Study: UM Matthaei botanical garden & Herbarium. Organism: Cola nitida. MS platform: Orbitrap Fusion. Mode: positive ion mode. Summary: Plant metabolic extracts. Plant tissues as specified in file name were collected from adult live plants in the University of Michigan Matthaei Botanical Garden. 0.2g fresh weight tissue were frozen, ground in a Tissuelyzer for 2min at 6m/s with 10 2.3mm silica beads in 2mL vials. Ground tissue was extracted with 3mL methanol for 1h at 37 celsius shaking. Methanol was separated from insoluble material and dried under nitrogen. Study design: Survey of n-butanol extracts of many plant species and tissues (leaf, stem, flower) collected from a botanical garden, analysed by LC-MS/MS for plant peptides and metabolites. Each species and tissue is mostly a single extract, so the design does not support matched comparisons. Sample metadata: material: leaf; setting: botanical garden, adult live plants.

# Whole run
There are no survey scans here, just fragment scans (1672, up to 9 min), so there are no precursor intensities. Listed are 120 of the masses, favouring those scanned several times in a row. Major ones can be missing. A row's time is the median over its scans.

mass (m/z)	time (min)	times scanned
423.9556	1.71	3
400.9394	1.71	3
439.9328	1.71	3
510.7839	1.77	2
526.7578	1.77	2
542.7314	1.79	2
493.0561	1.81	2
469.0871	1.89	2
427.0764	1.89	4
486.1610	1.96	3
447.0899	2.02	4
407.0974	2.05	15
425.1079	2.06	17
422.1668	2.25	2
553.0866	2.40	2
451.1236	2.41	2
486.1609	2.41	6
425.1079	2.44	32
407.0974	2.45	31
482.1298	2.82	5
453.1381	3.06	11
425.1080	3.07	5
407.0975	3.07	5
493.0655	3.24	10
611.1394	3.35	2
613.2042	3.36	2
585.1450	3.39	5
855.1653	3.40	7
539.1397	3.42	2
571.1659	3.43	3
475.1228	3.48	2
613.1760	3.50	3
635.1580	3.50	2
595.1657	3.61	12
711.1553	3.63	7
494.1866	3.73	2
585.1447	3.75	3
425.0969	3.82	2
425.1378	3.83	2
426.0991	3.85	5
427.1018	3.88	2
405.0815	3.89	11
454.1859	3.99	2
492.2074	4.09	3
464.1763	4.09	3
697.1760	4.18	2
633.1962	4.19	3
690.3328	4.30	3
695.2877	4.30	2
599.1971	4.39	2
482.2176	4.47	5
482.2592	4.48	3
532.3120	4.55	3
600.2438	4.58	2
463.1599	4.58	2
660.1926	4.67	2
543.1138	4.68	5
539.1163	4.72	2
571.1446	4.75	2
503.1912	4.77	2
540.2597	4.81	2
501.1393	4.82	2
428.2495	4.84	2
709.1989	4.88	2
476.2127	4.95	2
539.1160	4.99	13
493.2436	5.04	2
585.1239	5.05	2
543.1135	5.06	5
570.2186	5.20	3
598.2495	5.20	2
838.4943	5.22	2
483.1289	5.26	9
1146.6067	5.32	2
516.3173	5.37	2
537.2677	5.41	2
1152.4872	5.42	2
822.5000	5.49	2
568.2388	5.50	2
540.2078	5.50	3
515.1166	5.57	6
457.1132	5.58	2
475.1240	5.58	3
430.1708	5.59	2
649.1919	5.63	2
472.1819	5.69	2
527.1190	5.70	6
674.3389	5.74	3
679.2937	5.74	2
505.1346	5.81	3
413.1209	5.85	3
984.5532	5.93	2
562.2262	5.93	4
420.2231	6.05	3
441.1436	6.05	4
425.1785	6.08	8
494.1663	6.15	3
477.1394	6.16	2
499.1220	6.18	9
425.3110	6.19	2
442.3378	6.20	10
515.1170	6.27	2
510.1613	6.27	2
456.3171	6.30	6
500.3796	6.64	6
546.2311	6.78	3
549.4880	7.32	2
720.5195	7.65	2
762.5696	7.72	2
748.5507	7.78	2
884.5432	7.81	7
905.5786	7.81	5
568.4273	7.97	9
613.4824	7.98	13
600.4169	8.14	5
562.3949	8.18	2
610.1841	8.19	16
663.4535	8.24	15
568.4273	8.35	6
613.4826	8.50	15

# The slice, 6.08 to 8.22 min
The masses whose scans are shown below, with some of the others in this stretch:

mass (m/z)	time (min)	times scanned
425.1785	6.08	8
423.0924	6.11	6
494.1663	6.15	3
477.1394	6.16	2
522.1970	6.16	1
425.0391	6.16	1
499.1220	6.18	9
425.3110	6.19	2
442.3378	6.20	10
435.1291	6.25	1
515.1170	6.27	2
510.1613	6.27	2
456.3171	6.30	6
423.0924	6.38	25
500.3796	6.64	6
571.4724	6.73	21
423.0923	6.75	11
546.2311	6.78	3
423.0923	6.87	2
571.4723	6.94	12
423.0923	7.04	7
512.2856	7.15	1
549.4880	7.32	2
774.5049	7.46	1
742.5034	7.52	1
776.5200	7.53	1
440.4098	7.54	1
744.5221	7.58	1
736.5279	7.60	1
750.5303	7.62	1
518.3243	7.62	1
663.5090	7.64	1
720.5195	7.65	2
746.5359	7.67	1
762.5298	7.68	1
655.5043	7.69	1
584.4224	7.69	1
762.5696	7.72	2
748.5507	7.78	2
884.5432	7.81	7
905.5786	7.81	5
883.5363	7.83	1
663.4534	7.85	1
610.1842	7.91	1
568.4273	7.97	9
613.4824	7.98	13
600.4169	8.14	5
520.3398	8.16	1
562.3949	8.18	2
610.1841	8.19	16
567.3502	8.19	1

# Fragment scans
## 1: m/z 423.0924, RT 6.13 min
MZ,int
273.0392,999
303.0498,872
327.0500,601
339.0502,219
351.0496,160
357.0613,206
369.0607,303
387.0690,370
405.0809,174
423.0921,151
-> [M+H]+, C19H18O11, O=c1c2cc(O)c(O)cc2oc2cc(O)c(C3OC(CO)C(O)C(O)C3O)c(O)c12, Mangiferin [level 2].
Peak assignments:
423.0921 precursor
369.0607 C19H13O8+ (loss of 3 H2O)
357.0613 C18H13O8+
351.0496 C19H11O7+
339.0502 C18H11O7+
327.0500 C17H11O7+
303.0498 C15H11O7+
273.0392 C14H9O6+

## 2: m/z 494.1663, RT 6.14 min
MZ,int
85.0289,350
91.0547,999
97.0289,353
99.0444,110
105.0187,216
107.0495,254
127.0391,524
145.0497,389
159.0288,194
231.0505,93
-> Likely formula C23H24O11 ([M+NH4]+, ion C23H28NO11+). Confidence 0.98.
Peak assignments:
231.0505 C9H11O7+
159.0288 C6H7O5+
145.0497 C6H9O4+
127.0391 C6H7O3+
107.0495 C7H7O+
105.0187 C3H5O4+
99.0444 C5H7O2+
97.0289 C5H5O2+
91.0547 C7H7+
85.0289 C4H5O2+

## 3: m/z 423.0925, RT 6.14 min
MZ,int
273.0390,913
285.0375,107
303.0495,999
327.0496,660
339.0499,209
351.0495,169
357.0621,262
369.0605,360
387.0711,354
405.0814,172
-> C19H18O11, seen as [M+H]+. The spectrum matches Mangiferin, O=c1c2cc(O)c(O)cc2oc2cc(O)c(C3OC(CO)C(O)C(O)C3O)c(O)c12 (MSI level 2).
Peak assignments:
405.0814 C19H17O10+ (loss of H2O)
387.0711 C19H15O9+ (loss of 2 H2O)
369.0605 C19H13O8+ (loss of 3 H2O)
357.0621 C18H13O8+
351.0495 C19H11O7+
339.0499 C18H11O7+
327.0496 C17H11O7+
303.0495 C15H11O7+
273.0390 C14H9O6+

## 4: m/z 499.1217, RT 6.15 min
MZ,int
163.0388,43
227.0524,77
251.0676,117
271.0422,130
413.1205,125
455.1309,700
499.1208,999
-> Elutes with scan 2, and the two masses fit one molecule, C23H24O11, as [M+NH4]+ there and [M+Na]+ here. So this ion is probably C23H24NaO11+.
Structure candidates for C23H24O11 [M+Na]+, most likely first:
O=C(O)CC(=O)OCC1OC(Oc2ccccc2COC(=O)c2ccccc2)C(O)C(O)C1O (in silico): 0.20
something else: 0.80
Peak assignments:
499.1208 precursor
455.1309 C22H24NaO9+ (loss of CO2)
413.1205 C20H22NaO8+ (loss of C3H2O3)
271.0422 C9H12NaO8+
251.0676 C14H12NaO3+
227.0524 C8H12NaO6+
163.0388 C9H7O3+

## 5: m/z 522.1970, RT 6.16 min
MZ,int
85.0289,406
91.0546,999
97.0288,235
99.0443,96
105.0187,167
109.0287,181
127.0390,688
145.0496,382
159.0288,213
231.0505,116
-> Likely formula C25H28O11 ([M+NH4]+, ion C25H32NO11+). Confidence 0.97.
Peak assignments:
231.0505 C9H11O7+
159.0288 C6H7O5+
145.0496 C6H9O4+
127.0390 C6H7O3+
109.0287 C6H5O2+
105.0187 C3H5O4+
99.0443 C5H7O2+
97.0288 C5H5O2+
91.0546 C7H7+
85.0289 C4H5O2+

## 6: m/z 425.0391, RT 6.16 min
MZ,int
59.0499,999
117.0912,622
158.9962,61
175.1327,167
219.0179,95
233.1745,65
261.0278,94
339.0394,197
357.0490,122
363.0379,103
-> Precursor loses C3H2O3 to 339.0394. Small ions: 117.0912 C6H13O2+. Formula: undetermined. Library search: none.

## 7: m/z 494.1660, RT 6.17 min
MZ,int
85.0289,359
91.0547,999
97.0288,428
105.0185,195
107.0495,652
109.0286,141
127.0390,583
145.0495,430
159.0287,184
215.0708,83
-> Likely formula C23H24O11 ([M+NH4]+, ion C23H28NO11+). Confidence 0.98.
Peak assignments:
215.0708 C13H11O3+
159.0287 C6H7O5+
145.0495 C6H9O4+
127.0390 C6H7O3+
109.0286 C6H5O2+
107.0495 C7H7O+
105.0185 C3H5O4+
97.0288 C5H5O2+
91.0547 C7H7+
85.0289 C4H5O2+

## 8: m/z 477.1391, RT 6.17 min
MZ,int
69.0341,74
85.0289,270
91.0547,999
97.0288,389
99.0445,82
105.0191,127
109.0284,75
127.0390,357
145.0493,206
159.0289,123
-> Comes out with scan 2, and the two masses fit one molecule, C23H24O11, as [M+NH4]+ there and [M+H]+ here. The ion is then C23H25O11+.
Structure candidates for C23H24O11 [M+H]+, most likely first:
O=C(O)CC(=O)OCC1OC(Oc2ccccc2C(=O)OCc2ccccc2)C(O)C(O)C1O (in silico): 0.16
something else: 0.84
Peak assignments:
159.0289 C6H7O5+
145.0493 C6H9O4+
127.0390 C6H7O3+
109.0284 C6H5O2+
105.0191 C3H5O4+
99.0445 C5H7O2+
97.0288 C5H5O2+
91.0547 C7H7+
85.0289 C4H5O2+
69.0341 C4H5O+

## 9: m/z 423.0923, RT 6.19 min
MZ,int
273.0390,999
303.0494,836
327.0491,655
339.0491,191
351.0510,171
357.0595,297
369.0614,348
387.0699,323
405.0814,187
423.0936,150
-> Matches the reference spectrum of Mangiferin. Formula C19H18O11, ion [M+H]+, structure O=c1c2cc(O)c(O)cc2oc2cc(O)c(C3OC(CO)C(O)C(O)C3O)c(O)c12.
Peak assignments:
423.0936 precursor
405.0814 C19H17O10+ (loss of H2O)
369.0614 C19H13O8+ (loss of 3 H2O)
351.0510 C19H11O7+
303.0494 C15H11O7+
273.0390 C14H9O6+

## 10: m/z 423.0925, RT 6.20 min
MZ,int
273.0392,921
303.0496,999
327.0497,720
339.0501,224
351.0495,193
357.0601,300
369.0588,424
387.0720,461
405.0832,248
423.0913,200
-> Neutral formula C19H18O11 ([M+H]+); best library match Mangiferin, SMILES O=c1c2cc(O)c(O)cc2oc2cc(O)c(C3OC(CO)C(O)C(O)C3O)c(O)c12. Class: Organoheterocyclic compounds / Benzopyrans.
Peak assignments:
423.0913 precursor
405.0832 C19H17O10+ (loss of H2O)
387.0720 C19H15O9+ (loss of 2 H2O)
357.0601 C18H13O8+
351.0495 C19H11O7+
339.0501 C18H11O7+
327.0497 C17H11O7+
303.0496 C15H11O7+
273.0392 C14H9O6+

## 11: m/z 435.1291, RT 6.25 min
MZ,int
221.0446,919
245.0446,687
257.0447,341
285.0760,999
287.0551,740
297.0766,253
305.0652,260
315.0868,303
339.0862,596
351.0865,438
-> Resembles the [M+H]+ spectrum of 1,5-anhydro-1-[2,4,6-trihydroxy-3-(4-hydroxybenzoyl)phenyl]-d-glucitol (O=C(c1ccc(O)cc1)c1c(O)cc(O)c(C2OC(CO)C(O)C(O)C2O)c1O, m/z 409.1129); the precursor differs by +C2H2. So [M+H]+ of C21H22O10. The link is tentative.
Peak assignments:
351.0865 C20H15O6+
339.0862 C19H15O6+
315.0868 C17H15O6+
305.0652 C15H13O7+
297.0766 C17H13O5+
287.0551 C15H11O6+
285.0760 C16H13O5+
257.0447 C14H9O5+
245.0446 C13H9O5+
221.0446 C11H9O5+

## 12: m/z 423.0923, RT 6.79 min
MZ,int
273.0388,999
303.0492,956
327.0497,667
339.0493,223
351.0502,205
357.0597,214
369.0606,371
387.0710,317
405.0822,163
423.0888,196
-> [M+H]+ of C19H18O11; best candidate, uncertain: Mangiferin, O=c1c2cc(O)c(O)cc2oc2cc(O)c(C3OC(CO)C(O)C(O)C3O)c(O)c12. Confidence 0.56. Class: Benzopyrans.
Structure candidates for C19H18O11 [M+H]+, most likely first:
Mangiferin, O=c1c2cc(O)c(O)cc2oc2cc(O)c(C3OC(CO)C(O)C(O)C3O)c(O)c12: 0.56
Isomangiferin, O=c1c2cc(O)c(O)cc2oc2c(C3OC(CO)C(O)C(O)C3O)c(O)cc(O)c12: 0.03
something else: 0.41
Peak assignments:
423.0888 precursor
405.0822 C19H17O10+ (loss of H2O)
387.0710 C19H15O9+ (loss of 2 H2O)
369.0606 C19H13O8+ (loss of 3 H2O)
351.0502 C19H11O7+
327.0497 C17H11O7+
273.0388 C14H9O6+

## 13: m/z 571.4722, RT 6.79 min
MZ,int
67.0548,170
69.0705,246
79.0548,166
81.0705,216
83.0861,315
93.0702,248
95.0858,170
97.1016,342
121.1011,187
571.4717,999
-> Tentative composition C37H63O4+.
Peak assignments:
571.4717 precursor
121.1011 C9H13+
97.1016 C7H13+
95.0858 C7H11+
93.0702 C7H9+
83.0861 C6H11+
81.0705 C6H9+
79.0548 C6H7+
69.0705 C5H9+
67.0548 C5H7+

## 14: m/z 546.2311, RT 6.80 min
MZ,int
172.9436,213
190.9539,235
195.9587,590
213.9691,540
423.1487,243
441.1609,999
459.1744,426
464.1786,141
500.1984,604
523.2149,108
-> Tentative composition C26H37NNaO10+. This ion alone may not settle the call.

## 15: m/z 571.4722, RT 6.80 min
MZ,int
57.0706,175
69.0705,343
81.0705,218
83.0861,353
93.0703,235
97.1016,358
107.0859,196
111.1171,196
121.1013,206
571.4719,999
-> Tentative composition C37H63O4+.
Peak assignments:
571.4719 precursor
121.1013 C9H13+
111.1171 C8H15+
107.0859 C8H11+
97.1016 C7H13+
93.0703 C7H9+
83.0861 C6H11+
81.0705 C6H9+
69.0705 C5H9+
57.0706 C4H9+

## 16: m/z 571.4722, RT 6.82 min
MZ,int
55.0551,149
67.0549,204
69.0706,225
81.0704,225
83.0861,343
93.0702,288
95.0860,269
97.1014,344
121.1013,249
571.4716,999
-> Tentative composition C37H63O4+.
Peak assignments:
571.4716 precursor
121.1013 C9H13+
97.1014 C7H13+
95.0860 C7H11+
93.0702 C7H9+
83.0861 C6H11+
81.0704 C6H9+
69.0706 C5H9+
67.0549 C5H7+
55.0551 C4H7+

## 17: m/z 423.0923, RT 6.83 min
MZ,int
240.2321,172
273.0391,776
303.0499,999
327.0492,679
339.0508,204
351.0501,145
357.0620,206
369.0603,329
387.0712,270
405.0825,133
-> [M+H]+ of Mangiferin (C19H18O11); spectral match. O=c1c2cc(O)c(O)cc2oc2cc(O)c(C3OC(CO)C(O)C(O)C3O)c(O)c12 No standard was run, so an isomer is possible.
Peak assignments:
405.0825 C19H17O10+ (loss of H2O)
387.0712 C19H15O9+ (loss of 2 H2O)
369.0603 C19H13O8+ (loss of 3 H2O)
357.0620 C18H13O8+
351.0501 C19H11O7+
339.0508 C18H11O7+
303.0499 C15H11O7+
273.0391 C14H9O6+

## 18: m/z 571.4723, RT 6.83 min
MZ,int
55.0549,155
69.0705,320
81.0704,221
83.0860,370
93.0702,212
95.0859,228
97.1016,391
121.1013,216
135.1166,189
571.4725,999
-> Tentative composition C37H63O4+.
Peak assignments:
571.4725 precursor
135.1166 C10H15+
121.1013 C9H13+
97.1016 C7H13+
95.0859 C7H11+
93.0702 C7H9+
83.0860 C6H11+
81.0704 C6H9+
69.0705 C5H9+
55.0549 C4H7+

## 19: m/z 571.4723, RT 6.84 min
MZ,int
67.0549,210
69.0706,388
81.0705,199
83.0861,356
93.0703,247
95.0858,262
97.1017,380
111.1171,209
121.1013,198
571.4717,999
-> Tentative composition C37H63O4+.
Peak assignments:
571.4717 precursor
121.1013 C9H13+
111.1171 C8H15+
97.1017 C7H13+
95.0858 C7H11+
93.0703 C7H9+
83.0861 C6H11+
81.0705 C6H9+
69.0706 C5H9+
67.0549 C5H7+

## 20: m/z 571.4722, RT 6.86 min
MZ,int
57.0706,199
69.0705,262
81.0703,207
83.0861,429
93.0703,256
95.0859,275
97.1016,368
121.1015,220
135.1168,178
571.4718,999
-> Tentative composition C37H63O4+.
Peak assignments:
571.4718 precursor
135.1168 C10H15+
121.1015 C9H13+
97.1016 C7H13+
95.0859 C7H11+
93.0703 C7H9+
83.0861 C6H11+
81.0703 C6H9+
69.0705 C5H9+
57.0706 C4H9+

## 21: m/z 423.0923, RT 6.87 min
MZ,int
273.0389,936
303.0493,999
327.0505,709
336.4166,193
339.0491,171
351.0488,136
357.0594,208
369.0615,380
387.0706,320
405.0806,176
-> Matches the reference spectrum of Mangiferin. Formula C19H18O11, ion [M+H]+, structure O=c1c2cc(O)c(O)cc2oc2cc(O)c(C3OC(CO)C(O)C(O)C3O)c(O)c12. Class: Benzopyrans.
Peak assignments:
387.0706 C19H15O9+ (loss of 2 H2O)
369.0615 C19H13O8+ (loss of 3 H2O)
327.0505 C17H11O7+
273.0389 C14H9O6+

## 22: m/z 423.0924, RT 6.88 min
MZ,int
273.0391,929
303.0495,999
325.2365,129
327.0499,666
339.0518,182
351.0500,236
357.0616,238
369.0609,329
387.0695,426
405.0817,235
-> [M+H]+ of Mangiferin (C19H18O11); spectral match. C1(O)C(c2c(O)cc3oc4cc(O)c(O)cc4c(=O)c3c2O)OC(CO)C(O)C1O Isomers are not excluded.
Peak assignments:
405.0817 C19H17O10+ (loss of H2O)
369.0609 C19H13O8+ (loss of 3 H2O)
357.0616 C18H13O8+
351.0500 C19H11O7+
327.0499 C17H11O7+
303.0495 C15H11O7+
273.0391 C14H9O6+

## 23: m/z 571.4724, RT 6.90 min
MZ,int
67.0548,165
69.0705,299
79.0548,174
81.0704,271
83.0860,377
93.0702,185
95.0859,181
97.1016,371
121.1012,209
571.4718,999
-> The ion is C37H63O4+. Confidence 0.99.
Peak assignments:
571.4718 precursor
121.1012 C9H13+
97.1016 C7H13+
95.0859 C7H11+
93.0702 C7H9+
83.0860 C6H11+
81.0704 C6H9+
79.0548 C6H7+
69.0705 C5H9+
67.0548 C5H7+

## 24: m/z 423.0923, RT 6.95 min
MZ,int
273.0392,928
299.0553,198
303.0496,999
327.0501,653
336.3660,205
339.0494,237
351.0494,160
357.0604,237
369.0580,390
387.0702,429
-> [M+H]+, C19H18O11, O=c1c2cc(O)c(O)cc2oc2cc(O)c(C3OC(CO)C(O)C(O)C3O)c(O)c12, Mangiferin [level 2] Isomers are not excluded. Class: Organoheterocyclic compounds / Benzopyrans.
Peak assignments:
357.0604 C18H13O8+
351.0494 C19H11O7+
339.0494 C18H11O7+
327.0501 C17H11O7+
303.0496 C15H11O7+
299.0553 C16H11O6+
273.0392 C14H9O6+

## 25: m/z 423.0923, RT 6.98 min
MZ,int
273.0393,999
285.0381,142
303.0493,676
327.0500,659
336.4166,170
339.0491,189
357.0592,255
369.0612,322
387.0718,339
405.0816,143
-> Neutral formula C19H18O11 ([M+H]+); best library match Mangiferin, SMILES c1(O)cc2oc3cc(O)c(O)cc3c(=O)c2c(O)c1C1OC(CO)C(O)C(O)C1O. A positional isomer or stereoisomer could give the same spectrum.
Peak assignments:
405.0816 C19H17O10+ (loss of H2O)
387.0718 C19H15O9+ (loss of 2 H2O)
369.0612 C19H13O8+ (loss of 3 H2O)
327.0500 C17H11O7+
273.0393 C14H9O6+

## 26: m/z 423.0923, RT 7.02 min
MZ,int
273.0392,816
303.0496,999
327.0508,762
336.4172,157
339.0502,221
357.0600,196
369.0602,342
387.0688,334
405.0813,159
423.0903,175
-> Putatively Mangiferin (C19H18O11, [M+H]+): Oc1cc2c(=O)c3c(O)c(C4OC(CO)C(O)C(O)C4O)c(O)cc3oc2cc1O.
Peak assignments:
423.0903 precursor
405.0813 C19H17O10+ (loss of H2O)
369.0602 C19H13O8+ (loss of 3 H2O)
357.0600 C18H13O8+
339.0502 C18H11O7+
327.0508 C17H11O7+
303.0496 C15H11O7+
273.0392 C14H9O6+

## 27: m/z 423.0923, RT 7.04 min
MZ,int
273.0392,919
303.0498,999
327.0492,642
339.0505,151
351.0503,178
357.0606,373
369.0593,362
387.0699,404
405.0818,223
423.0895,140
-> Neutral formula C19H18O11 ([M+H]+); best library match Mangiferin, SMILES c1(O)cc2oc3cc(O)c(C4OC(CO)C(O)C(O)C4O)c(O)c3c(=O)c2cc1O. Regioisomers cannot be ruled out by MS2.
Peak assignments:
423.0895 precursor
405.0818 C19H17O10+ (loss of H2O)
357.0606 C18H13O8+
351.0503 C19H11O7+
339.0505 C18H11O7+
303.0498 C15H11O7+
273.0392 C14H9O6+

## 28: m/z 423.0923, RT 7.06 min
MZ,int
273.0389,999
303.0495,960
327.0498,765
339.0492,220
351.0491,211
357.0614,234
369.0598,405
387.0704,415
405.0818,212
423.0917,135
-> [M+H]+ of Mangiferin (C19H18O11); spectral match. O=c1c2cc(O)c(O)cc2oc2cc(O)c(C3OC(CO)C(O)C(O)C3O)c(O)c12.
Peak assignments:
423.0917 precursor
405.0818 C19H17O10+ (loss of H2O)
387.0704 C19H15O9+ (loss of 2 H2O)
357.0614 C18H13O8+
327.0498 C17H11O7+
303.0495 C15H11O7+
273.0389 C14H9O6+

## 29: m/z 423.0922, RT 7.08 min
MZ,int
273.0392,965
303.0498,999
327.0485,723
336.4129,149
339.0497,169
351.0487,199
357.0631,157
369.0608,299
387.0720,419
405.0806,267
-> Neutral formula C19H18O11 ([M+H]+); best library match Mangiferin, SMILES O=c1c2cc(O)c(O)cc2oc2cc(O)c(C3OC(CO)C(O)C(O)C3O)c(O)c12. A positional isomer or stereoisomer could give the same spectrum.
Peak assignments:
387.0720 C19H15O9+ (loss of 2 H2O)
369.0608 C19H13O8+ (loss of 3 H2O)
339.0497 C18H11O7+
303.0498 C15H11O7+
273.0392 C14H9O6+

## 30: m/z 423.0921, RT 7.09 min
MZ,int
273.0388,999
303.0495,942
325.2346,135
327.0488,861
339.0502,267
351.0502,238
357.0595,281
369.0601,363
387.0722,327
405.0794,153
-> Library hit: Mangiferin; C19H18O11; [M+H]+; O=c1c2cc(O)c(O)cc2oc2cc(O)c(C3OC(CO)C(O)C(O)C3O)c(O)c12. No standard was run, so an isomer is possible.
Peak assignments:
387.0722 C19H15O9+ (loss of 2 H2O)
369.0601 C19H13O8+ (loss of 3 H2O)
351.0502 C19H11O7+
339.0502 C18H11O7+
303.0495 C15H11O7+
273.0388 C14H9O6+

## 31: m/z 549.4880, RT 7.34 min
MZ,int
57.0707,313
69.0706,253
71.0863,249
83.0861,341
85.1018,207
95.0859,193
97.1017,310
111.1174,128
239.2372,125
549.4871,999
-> The ion is C35H65O4+. Confidence 0.97.
Peak assignments:
549.4871 precursor
239.2372 C16H31O+
111.1174 C8H15+
97.1017 C7H13+
95.0859 C7H11+
85.1018 C6H13+
83.0861 C6H11+
71.0863 C5H11+
69.0706 C5H9+
57.0707 C4H9+

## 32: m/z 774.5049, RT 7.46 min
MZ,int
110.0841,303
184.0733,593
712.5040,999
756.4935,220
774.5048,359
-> Level 3: PC 36:8 | C44H72NO8P | [M+H]+. Only the total of carbons and double bonds is known.
Peak assignments:
774.5048 precursor
184.0733 C5H15NO4P+

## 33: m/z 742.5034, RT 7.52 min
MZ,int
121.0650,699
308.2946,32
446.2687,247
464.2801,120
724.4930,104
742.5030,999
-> Precursor loses H2O to 724.4930. Small ions: 121.0650 C8H9O+. Formula: undetermined. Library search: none.

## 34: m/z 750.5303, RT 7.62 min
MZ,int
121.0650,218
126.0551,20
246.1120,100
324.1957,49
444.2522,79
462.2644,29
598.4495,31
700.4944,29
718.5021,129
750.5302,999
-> Small ions: 126.0551 C6H8NO2+, 121.0650 C8H9O+. Formula: undetermined. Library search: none.

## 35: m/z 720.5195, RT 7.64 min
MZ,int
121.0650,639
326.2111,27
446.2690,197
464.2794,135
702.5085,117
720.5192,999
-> Tentative composition C45H70NO6+. Confidence 0.50.
Peak assignments:
720.5192 precursor
702.5085 C45H68NO5+ (loss of H2O)
464.2794 C29H38NO4+
446.2690 C29H36NO3+
326.2111 C21H28NO2+
121.0650 C8H9O+

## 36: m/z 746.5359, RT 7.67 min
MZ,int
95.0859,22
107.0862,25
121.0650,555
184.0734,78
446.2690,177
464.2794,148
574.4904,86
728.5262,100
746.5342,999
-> Tentative composition C47H72NO6+. Confidence 0.55.
Peak assignments:
746.5342 precursor
728.5262 C47H70NO5+ (loss of H2O)
464.2794 C29H38NO4+
446.2690 C29H36NO3+
121.0650 C8H9O+
107.0862 C8H11+
95.0859 C7H11+

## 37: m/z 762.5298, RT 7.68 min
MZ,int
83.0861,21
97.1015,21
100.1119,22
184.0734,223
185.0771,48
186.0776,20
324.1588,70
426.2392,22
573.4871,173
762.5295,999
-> The ion is C40H77NO10P+. Confidence 0.93. Class: Glycerophospholipids.
Peak assignments:
762.5295 precursor
573.4871 C37H65O4+
184.0734 C5H15NO4P+
97.1015 C7H13+
83.0861 C6H11+

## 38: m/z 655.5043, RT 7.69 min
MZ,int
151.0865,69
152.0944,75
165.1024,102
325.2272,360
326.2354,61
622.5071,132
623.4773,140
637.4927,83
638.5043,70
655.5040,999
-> Small ions: 165.1024 C9H13N2O+, 151.0865 C8H11N2O+. Formula: undetermined. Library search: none.

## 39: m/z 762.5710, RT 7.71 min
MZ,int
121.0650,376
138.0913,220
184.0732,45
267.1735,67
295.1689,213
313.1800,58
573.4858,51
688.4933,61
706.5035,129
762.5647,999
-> Small ions: 138.0913 C8H12NO+, 121.0650 C8H9O+. Formula: undetermined. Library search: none.

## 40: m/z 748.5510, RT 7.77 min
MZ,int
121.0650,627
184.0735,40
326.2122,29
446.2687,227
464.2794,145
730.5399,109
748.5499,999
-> Precursor loses H2O to 730.5399. Small ions: 121.0650 C8H9O+. Formula: undetermined. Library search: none.

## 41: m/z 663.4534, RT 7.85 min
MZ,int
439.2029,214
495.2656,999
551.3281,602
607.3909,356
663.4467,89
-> Level 2: Tris(2,4-di-tert-butylphenyl)phosphate | C42H63O4P | [M+H]+ | CC(C)(C)c1ccc(OP(=O)(Oc2ccc(C(C)(C)C)cc2C(C)(C)C)Oc2ccc(C(C)(C)C)cc2C(C)(C)C)c(C(C)(C)C)c1.
Peak assignments:
607.3909 C38H56O4P+ (loss of C4H8)
551.3281 C34H48O4P+
495.2656 C30H40O4P+
439.2029 C26H32O4P+

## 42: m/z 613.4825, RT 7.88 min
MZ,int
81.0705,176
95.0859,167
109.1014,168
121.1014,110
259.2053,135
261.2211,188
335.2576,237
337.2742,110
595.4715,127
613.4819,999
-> Likely formula C39H64O5 ([M+H]+, ion C39H65O5+). Confidence 0.98. Class: Glycerolipids.
Peak assignments:
613.4819 precursor
595.4715 C39H63O4+ (loss of H2O)
337.2742 C21H37O3+
335.2576 C21H35O3+
261.2211 C18H29O+
259.2053 C18H27O+
121.1014 C9H13+
109.1014 C8H13+
95.0859 C7H11+
81.0705 C6H9+

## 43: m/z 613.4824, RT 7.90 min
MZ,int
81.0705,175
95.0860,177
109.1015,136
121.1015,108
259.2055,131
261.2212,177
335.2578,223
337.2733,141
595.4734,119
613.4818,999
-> Likely formula C39H64O5 ([M+H]+, ion C39H65O5+). Confidence 0.98. Class: Glycerolipids.
Peak assignments:
613.4818 precursor
595.4734 C39H63O4+ (loss of H2O)
337.2733 C21H37O3+
335.2578 C21H35O3+
261.2212 C18H29O+
259.2055 C18H27O+
121.1015 C9H13+
109.1015 C8H13+
95.0860 C7H11+
81.0705 C6H9+

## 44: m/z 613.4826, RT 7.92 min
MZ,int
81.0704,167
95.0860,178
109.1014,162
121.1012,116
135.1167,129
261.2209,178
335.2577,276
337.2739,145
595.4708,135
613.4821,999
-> Likely formula C39H64O5 ([M+H]+, ion C39H65O5+). Confidence 0.98. Class: Glycerolipids.
Peak assignments:
613.4821 precursor
337.2739 C21H37O3+
335.2577 C21H35O3+
261.2209 C18H29O+
135.1167 C10H15+
121.1012 C9H13+
109.1014 C8H13+
95.0860 C7H11+
81.0704 C6H9+

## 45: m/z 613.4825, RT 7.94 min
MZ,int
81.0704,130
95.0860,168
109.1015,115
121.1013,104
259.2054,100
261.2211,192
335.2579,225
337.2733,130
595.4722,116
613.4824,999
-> Likely formula C39H64O5 ([M+H]+, ion C39H65O5+). Confidence 0.98. Class: Glycerolipids.
Peak assignments:
613.4824 precursor
595.4722 C39H63O4+ (loss of H2O)
337.2733 C21H37O3+
335.2579 C21H35O3+
261.2211 C18H29O+
259.2054 C18H27O+
121.1013 C9H13+
109.1015 C8H13+
95.0860 C7H11+
81.0704 C6H9+

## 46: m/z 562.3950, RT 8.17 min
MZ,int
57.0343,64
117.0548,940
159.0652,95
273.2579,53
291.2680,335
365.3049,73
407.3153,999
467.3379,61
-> The ion is C29H56NO9+. Confidence 1.00. Class: Carboxylic acids and derivatives.
Peak assignments:
467.3379 C27H47O6+
365.3049 C23H41O3+
291.2680 C20H35O+
273.2579 C20H33+
159.0652 C7H11O4+
117.0548 C5H9O3+
57.0343 C3H5O+

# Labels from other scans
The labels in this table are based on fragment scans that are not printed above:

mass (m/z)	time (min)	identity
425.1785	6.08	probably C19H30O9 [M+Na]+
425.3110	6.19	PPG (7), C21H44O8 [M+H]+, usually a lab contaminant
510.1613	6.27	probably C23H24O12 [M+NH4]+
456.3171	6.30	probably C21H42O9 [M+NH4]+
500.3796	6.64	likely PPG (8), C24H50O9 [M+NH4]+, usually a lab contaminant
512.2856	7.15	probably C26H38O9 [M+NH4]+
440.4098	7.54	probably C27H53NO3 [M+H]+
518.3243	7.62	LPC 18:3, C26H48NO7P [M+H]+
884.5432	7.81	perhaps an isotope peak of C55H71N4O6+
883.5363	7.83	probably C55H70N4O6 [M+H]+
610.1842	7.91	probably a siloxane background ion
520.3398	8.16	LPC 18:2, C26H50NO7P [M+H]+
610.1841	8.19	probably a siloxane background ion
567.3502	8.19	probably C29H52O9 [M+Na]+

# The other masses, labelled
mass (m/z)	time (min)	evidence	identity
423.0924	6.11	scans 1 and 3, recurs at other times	putatively Mangiferin, C19H18O11 [M+H]+ (perhaps background, or a peak's tail)
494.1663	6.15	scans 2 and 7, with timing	probably [M+NH4]+ of the molecule that gives 477.1394 (C23H24O11)
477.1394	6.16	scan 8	probably C23H24O11 [M+H]+
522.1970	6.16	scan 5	probably C25H28O11 [M+NH4]+
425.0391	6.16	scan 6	not assigned
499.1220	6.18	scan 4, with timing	probably [M+Na]+ of the molecule that gives 477.1394 (C23H24O11)
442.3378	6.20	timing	probably [M+NH4]+ of the molecule that gives 425.3110 (PPG (7)), usually a lab contaminant
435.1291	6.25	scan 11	probably C21H22O10 [M+H]+
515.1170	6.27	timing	probably [M+Na]+ of the molecule that gives 510.1613 (C23H24O12)
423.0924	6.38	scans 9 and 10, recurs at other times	putatively Mangiferin, C19H18O11 [M+H]+ (perhaps background, or a peak's tail)
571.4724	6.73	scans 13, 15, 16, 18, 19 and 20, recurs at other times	tentatively C37H63O4+ (perhaps background, or a peak's tail)
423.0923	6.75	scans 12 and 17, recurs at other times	putatively Mangiferin, C19H18O11 [M+H]+ (perhaps background, or a peak's tail)
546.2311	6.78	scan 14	tentatively C26H37NNaO10+
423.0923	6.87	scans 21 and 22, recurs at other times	putatively Mangiferin, C19H18O11 [M+H]+ (perhaps background, or a peak's tail)
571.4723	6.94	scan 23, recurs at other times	C37H63O4+ (perhaps background, or a peak's tail)
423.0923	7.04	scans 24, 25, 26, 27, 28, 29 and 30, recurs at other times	putatively Mangiferin, C19H18O11 [M+H]+ (perhaps background, or a peak's tail)
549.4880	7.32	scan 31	C35H65O4+
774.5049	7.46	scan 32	PC 36:8, C44H72NO8P [M+H]+
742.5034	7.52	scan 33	not assigned
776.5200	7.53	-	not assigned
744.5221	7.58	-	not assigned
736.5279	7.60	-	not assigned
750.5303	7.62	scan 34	not assigned
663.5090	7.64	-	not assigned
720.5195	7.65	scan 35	tentatively C45H70NO6+
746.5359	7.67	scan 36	tentatively C47H72NO6+
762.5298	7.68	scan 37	C40H77NO10P+
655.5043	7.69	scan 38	not assigned
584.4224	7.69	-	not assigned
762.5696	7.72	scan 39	not assigned
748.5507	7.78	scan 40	not assigned
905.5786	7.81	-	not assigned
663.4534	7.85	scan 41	putatively Tris(2,4-di-tert-butylphenyl)phosphate, C42H63O4P [M+H]+, usually a lab contaminant
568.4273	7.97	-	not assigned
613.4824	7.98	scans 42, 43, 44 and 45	probably C39H64O5 [M+H]+
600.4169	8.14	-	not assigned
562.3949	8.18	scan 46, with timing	probably [M+NH4]+ of the molecule that gives 567.3502 (C29H52O9)

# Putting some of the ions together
- At 6.16 min, 3 masses probably come from one molecule, C23H24O11: 477.1394 [M+H]+, 499.1220 [M+Na]+ and 494.1663 [M+NH4]+.
- At 6.19 min, 2 masses probably come from one molecule, PPG (7) (C21H44O8), usually a lab contaminant: 425.3110 [M+H]+ and 442.3378 [M+NH4]+.
- At 6.27 min, 2 masses probably come from one molecule, C23H24O12: 510.1613 [M+NH4]+ and 515.1170 [M+Na]+.
- At 8.19 min, 2 masses probably come from one molecule, C29H52O9: 567.3502 [M+Na]+ and 562.3949 [M+NH4]+.